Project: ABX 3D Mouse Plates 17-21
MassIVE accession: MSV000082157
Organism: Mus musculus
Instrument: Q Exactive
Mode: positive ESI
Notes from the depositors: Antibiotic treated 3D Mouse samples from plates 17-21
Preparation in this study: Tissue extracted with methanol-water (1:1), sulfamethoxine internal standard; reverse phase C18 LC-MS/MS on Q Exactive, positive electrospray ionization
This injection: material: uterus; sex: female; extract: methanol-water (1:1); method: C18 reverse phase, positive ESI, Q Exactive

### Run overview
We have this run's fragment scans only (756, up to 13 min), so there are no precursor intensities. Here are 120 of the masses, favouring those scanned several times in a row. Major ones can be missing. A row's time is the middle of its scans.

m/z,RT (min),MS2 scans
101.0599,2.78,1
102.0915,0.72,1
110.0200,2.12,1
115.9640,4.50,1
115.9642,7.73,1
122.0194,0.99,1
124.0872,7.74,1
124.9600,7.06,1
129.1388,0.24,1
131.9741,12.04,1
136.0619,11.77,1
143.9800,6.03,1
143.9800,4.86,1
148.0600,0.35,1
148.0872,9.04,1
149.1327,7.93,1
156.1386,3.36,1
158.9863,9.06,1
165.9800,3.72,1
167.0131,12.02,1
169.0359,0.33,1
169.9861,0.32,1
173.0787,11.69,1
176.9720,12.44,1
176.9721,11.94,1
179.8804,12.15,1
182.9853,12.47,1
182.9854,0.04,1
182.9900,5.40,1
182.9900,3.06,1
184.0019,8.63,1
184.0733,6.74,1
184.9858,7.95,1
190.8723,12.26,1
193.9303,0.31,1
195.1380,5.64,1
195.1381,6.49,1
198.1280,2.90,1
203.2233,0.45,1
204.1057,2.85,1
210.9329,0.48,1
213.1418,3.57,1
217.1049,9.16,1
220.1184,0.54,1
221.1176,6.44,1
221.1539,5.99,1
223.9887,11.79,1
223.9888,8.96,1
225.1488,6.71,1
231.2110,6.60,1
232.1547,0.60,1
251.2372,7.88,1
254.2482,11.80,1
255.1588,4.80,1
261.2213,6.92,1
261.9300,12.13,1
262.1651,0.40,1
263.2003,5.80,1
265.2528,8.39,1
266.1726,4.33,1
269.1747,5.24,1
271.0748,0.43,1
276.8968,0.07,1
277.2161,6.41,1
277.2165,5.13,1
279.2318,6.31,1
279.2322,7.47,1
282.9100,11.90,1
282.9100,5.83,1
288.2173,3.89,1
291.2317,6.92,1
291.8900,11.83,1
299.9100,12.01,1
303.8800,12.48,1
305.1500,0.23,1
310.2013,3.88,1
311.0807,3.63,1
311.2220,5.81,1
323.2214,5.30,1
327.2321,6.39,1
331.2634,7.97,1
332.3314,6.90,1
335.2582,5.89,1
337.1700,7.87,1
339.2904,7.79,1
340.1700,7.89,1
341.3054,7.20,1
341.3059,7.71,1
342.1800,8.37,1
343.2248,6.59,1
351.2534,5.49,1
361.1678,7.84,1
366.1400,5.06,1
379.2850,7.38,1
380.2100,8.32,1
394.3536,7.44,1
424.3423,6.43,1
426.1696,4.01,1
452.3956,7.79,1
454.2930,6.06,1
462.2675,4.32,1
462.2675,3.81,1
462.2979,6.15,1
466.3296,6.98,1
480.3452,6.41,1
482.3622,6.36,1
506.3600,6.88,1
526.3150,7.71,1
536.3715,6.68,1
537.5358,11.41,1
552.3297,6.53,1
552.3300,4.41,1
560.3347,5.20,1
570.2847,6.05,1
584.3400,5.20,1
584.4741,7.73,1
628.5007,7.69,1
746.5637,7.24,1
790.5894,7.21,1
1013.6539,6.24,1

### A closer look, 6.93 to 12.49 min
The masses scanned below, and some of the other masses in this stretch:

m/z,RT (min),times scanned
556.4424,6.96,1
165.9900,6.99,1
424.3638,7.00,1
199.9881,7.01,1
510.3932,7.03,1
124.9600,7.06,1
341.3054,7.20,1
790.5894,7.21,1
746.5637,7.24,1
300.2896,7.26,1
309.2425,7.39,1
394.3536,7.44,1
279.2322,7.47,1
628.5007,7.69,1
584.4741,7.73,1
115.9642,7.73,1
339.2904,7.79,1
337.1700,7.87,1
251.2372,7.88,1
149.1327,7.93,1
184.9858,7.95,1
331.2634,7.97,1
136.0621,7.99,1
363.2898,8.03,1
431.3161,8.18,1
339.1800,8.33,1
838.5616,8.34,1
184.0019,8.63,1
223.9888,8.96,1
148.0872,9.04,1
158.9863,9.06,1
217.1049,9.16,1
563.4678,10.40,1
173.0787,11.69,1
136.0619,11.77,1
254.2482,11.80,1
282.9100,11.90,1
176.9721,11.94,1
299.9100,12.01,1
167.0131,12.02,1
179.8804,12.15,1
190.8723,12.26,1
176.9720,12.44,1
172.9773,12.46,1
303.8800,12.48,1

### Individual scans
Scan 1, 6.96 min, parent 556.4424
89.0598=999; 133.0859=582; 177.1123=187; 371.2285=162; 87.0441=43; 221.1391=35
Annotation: Likely Octaethylene glycol monododecyl ether, CCCCCCCCCCCCOCCOCCOCCOCCOCCOCCOCCOCCO or a close isomer (C28H58O9, [M+NH4]+). Class: Organooxygen compounds.
Peak formulas, by exact mass: 87.0441 C4H7O2+; 89.0598 C4H9O2+; 133.0859 C6H13O3+; 177.1123 C8H17O4+; 371.2285 C16H35O9+

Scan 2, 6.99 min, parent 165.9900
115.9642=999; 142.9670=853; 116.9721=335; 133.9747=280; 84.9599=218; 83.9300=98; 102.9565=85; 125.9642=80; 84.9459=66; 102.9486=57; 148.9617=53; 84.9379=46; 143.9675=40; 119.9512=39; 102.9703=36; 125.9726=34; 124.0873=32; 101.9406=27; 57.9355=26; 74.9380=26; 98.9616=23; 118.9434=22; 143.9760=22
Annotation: Likely inorganic or metal-containing ion.

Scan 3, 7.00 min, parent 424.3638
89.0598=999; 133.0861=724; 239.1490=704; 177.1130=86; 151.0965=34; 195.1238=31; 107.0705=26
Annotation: Likely Laureth-5, CCCCCCCCCCCCOCCOCCOCCOCCOCCO or a close isomer (C22H46O6, [M+NH4]+). Class: Organooxygen compounds.
Peak formulas, by exact mass: 239.1490 C10H23O6+
Ranked candidates for C22H46O6 [M+NH4]+: Laureth-5, CCCCCCCCCCCCOCCOCCOCCOCCOCCO: 0.49; CCCCCCCCCCC(C)OCCOCCOCCOCCOCCO: 0.17; CCCCCCCCCC(CC)OCCOCCOCCOCCOCCO: 0.09; CCCCCCCC(CCCC)OCCOCCOCCOCCOCCO: 0.04; other: 0.21

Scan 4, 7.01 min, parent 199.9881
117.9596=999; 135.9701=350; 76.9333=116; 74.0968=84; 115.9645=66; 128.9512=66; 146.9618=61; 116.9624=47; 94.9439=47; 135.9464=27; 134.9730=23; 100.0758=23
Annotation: Likely inorganic or metal-containing ion.

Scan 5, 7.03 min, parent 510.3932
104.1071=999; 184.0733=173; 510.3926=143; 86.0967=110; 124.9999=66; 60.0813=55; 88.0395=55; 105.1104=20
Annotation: C26H57NO6P+; most likely C26H56NO6P as [M+H]+. No structure assigned. Class: Glycerophospholipids.
Peak formulas, by exact mass: 60.0813 C3H10N+; 86.0967 C5H12N+; 88.0395 C3H6NO2+; 104.1071 C5H14NO+; 124.9999 C2H6O4P+; 184.0733 C5H15NO4P+; 510.3926 C26H57NO6P+ precursor

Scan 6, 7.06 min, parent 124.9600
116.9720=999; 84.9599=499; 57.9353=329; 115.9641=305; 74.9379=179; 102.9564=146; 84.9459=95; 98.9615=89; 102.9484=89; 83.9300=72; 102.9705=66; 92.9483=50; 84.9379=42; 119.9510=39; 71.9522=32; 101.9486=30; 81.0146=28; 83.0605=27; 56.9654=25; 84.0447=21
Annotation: Likely inorganic or metal-containing ion.

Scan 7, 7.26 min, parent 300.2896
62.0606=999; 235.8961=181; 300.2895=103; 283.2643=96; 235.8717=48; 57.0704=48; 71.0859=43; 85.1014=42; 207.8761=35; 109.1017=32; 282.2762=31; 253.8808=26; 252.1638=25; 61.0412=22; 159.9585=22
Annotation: N-acylethanolamine; NAE 16:0; C18H37NO2; [M+H]+.
Peak formulas, by exact mass: 57.0704 C4H9+; 62.0606 C2H8NO+; 71.0859 C5H11+; 85.1014 C6H13+; 283.2643 C18H35O2+ (NH3 lost); 300.2895 C18H38NO2+ precursor

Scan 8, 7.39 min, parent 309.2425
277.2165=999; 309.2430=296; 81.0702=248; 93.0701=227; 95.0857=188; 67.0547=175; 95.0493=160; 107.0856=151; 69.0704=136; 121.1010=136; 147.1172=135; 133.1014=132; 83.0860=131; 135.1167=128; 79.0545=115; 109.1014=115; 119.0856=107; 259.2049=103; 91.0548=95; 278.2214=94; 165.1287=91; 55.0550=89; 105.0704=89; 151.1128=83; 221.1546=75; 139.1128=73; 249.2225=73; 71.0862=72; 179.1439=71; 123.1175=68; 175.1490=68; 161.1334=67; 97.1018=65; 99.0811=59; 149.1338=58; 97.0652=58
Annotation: The ion is C19H33O3+. Class: Fatty Acyls.
Peak formulas, by exact mass: 55.0550 C4H7+; 67.0547 C5H7+; 69.0704 C5H9+; 71.0862 C5H11+; 79.0545 C6H7+; 81.0702 C6H9+; 83.0860 C6H11+; 91.0548 C7H7+; 93.0701 C7H9+; 95.0493 C6H7O+; 95.0857 C7H11+; 97.0652 C6H9O+; 97.1018 C7H13+; 99.0811 C6H11O+; 105.0704 C8H9+; 107.0856 C8H11+; 109.1014 C8H13+; 119.0856 C9H11+; 121.1010 C9H13+; 123.1175 C9H15+; 133.1014 C10H13+; 135.1167 C10H15+; 139.1128 C9H15O+; 147.1172 C11H15+; 151.1128 C10H15O+; 161.1334 C12H17+; 175.1490 C13H19+; 179.1439 C12H19O+; 221.1546 C14H21O2+ (C5H12O lost); 249.2225 C17H29O+ (C2H4O2 lost); 277.2165 C18H29O2+ (CH4O lost); 309.2430 C19H33O3+ precursor

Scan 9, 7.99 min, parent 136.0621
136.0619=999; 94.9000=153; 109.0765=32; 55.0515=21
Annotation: Best ion formula, uncertain: C5H6N5+.

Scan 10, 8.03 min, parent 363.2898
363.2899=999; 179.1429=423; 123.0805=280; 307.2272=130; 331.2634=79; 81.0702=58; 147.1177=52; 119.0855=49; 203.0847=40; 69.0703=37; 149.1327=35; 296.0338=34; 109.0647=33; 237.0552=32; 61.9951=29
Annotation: The ion is C23H39O3+.
Peak formulas, by exact mass: 69.0703 C5H9+; 81.0702 C6H9+; 109.0647 C7H9O+; 119.0855 C9H11+; 123.0805 C8H11O+; 147.1177 C11H15+; 149.1327 C11H17+; 179.1429 C12H19O+; 307.2272 C19H31O3+ (C4H8 lost); 331.2634 C22H35O2+ (CH4O lost); 363.2899 C23H39O3+ precursor

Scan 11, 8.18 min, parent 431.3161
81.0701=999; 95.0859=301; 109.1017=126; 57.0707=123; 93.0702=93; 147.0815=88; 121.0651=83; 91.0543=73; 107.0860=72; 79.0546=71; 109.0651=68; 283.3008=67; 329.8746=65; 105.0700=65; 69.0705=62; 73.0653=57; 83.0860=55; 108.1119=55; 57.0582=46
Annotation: The ion is C27H43O4+. Class: Prenol lipids.
Peak formulas, by exact mass: 57.0707 C4H9+; 69.0705 C5H9+; 73.0653 C4H9O+; 79.0546 C6H7+; 81.0701 C6H9+; 83.0860 C6H11+; 91.0543 C7H7+; 93.0702 C7H9+; 95.0859 C7H11+; 105.0700 C8H9+; 107.0860 C8H11+; 109.0651 C7H9O+; 109.1017 C8H13+; 121.0651 C8H9O+; 147.0815 C10H11O+; 283.3008 C19H39O+

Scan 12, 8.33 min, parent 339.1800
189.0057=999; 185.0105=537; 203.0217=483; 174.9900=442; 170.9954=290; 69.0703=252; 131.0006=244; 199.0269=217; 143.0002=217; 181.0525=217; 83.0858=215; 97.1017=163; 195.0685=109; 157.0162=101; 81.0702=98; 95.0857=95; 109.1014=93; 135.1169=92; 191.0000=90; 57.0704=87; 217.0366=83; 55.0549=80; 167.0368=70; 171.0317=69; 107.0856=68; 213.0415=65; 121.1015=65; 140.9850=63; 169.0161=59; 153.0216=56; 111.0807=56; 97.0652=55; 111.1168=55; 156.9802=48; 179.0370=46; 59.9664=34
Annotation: Best ion formula, uncertain: C18H27O6+. This spectrum alone may not be enough to confirm it. Much of the strong signal is not assigned to this ion.

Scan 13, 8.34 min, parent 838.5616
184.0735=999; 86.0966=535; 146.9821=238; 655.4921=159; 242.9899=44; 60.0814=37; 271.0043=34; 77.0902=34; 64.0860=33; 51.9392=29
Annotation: The ion is C46H81NO10P+. Class: Glycerophospholipids.
Peak formulas, by exact mass: 86.0966 C5H12N+; 184.0735 C5H15NO4P+; 242.9899 C5H8O9P+

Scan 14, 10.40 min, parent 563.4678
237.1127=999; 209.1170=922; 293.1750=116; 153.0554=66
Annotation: The ion is C35H63O5+.
Peak formulas, by exact mass: 153.0554 C8H9O3+; 209.1170 C12H17O3+; 237.1127 C13H17O4+; 293.1750 C17H25O4+

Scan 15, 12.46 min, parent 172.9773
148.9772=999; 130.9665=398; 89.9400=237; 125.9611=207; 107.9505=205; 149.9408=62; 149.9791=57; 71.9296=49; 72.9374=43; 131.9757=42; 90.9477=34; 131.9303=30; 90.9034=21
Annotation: Likely inorganic or metal-containing ion.

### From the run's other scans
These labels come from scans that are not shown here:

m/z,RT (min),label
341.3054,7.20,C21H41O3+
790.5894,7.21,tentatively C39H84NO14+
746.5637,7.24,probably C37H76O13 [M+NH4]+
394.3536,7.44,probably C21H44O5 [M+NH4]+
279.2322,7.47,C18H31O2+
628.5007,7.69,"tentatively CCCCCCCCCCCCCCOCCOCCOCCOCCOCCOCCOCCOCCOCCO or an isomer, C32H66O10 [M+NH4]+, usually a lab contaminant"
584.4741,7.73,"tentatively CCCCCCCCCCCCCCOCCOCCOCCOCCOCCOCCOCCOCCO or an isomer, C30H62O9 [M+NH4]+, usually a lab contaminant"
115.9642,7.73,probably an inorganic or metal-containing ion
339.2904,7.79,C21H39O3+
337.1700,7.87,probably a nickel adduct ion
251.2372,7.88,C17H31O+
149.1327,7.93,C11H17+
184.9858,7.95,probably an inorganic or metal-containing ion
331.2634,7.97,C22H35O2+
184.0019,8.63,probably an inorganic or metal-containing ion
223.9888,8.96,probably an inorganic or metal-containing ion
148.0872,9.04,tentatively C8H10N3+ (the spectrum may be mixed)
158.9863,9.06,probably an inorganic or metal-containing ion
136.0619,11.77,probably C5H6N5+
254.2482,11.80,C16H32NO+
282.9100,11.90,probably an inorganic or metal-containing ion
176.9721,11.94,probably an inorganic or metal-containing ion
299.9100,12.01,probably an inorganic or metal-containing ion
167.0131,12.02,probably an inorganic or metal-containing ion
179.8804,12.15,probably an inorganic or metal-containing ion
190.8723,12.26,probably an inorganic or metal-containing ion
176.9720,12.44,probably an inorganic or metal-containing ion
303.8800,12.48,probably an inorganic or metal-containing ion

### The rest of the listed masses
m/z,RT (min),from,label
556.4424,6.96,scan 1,"likely Octaethylene glycol monododecyl ether or an isomer, C28H58O9 [M+NH4]+, usually a lab contaminant"
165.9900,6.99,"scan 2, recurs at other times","probably an inorganic or metal-containing ion (perhaps background, or a peak's tail)"
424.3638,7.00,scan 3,"likely Laureth-5 or an isomer, C22H46O6 [M+NH4]+, usually a lab contaminant"
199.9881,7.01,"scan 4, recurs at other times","probably an inorganic or metal-containing ion (perhaps background, or a peak's tail)"
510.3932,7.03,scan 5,probably C26H56NO6P [M+H]+
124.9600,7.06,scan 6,probably an inorganic or metal-containing ion
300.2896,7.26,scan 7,"NAE 16:0, C18H37NO2 [M+H]+"
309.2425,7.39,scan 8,C19H33O3+
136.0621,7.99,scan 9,tentatively C5H6N5+
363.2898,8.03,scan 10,C23H39O3+
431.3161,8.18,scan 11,C27H43O4+
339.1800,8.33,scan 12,tentatively C18H27O6+ (the spectrum may be mixed)
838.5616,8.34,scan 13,C46H81NO10P+
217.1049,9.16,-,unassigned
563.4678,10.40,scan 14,C35H63O5+
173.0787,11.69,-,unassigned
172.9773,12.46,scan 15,probably an inorganic or metal-containing ion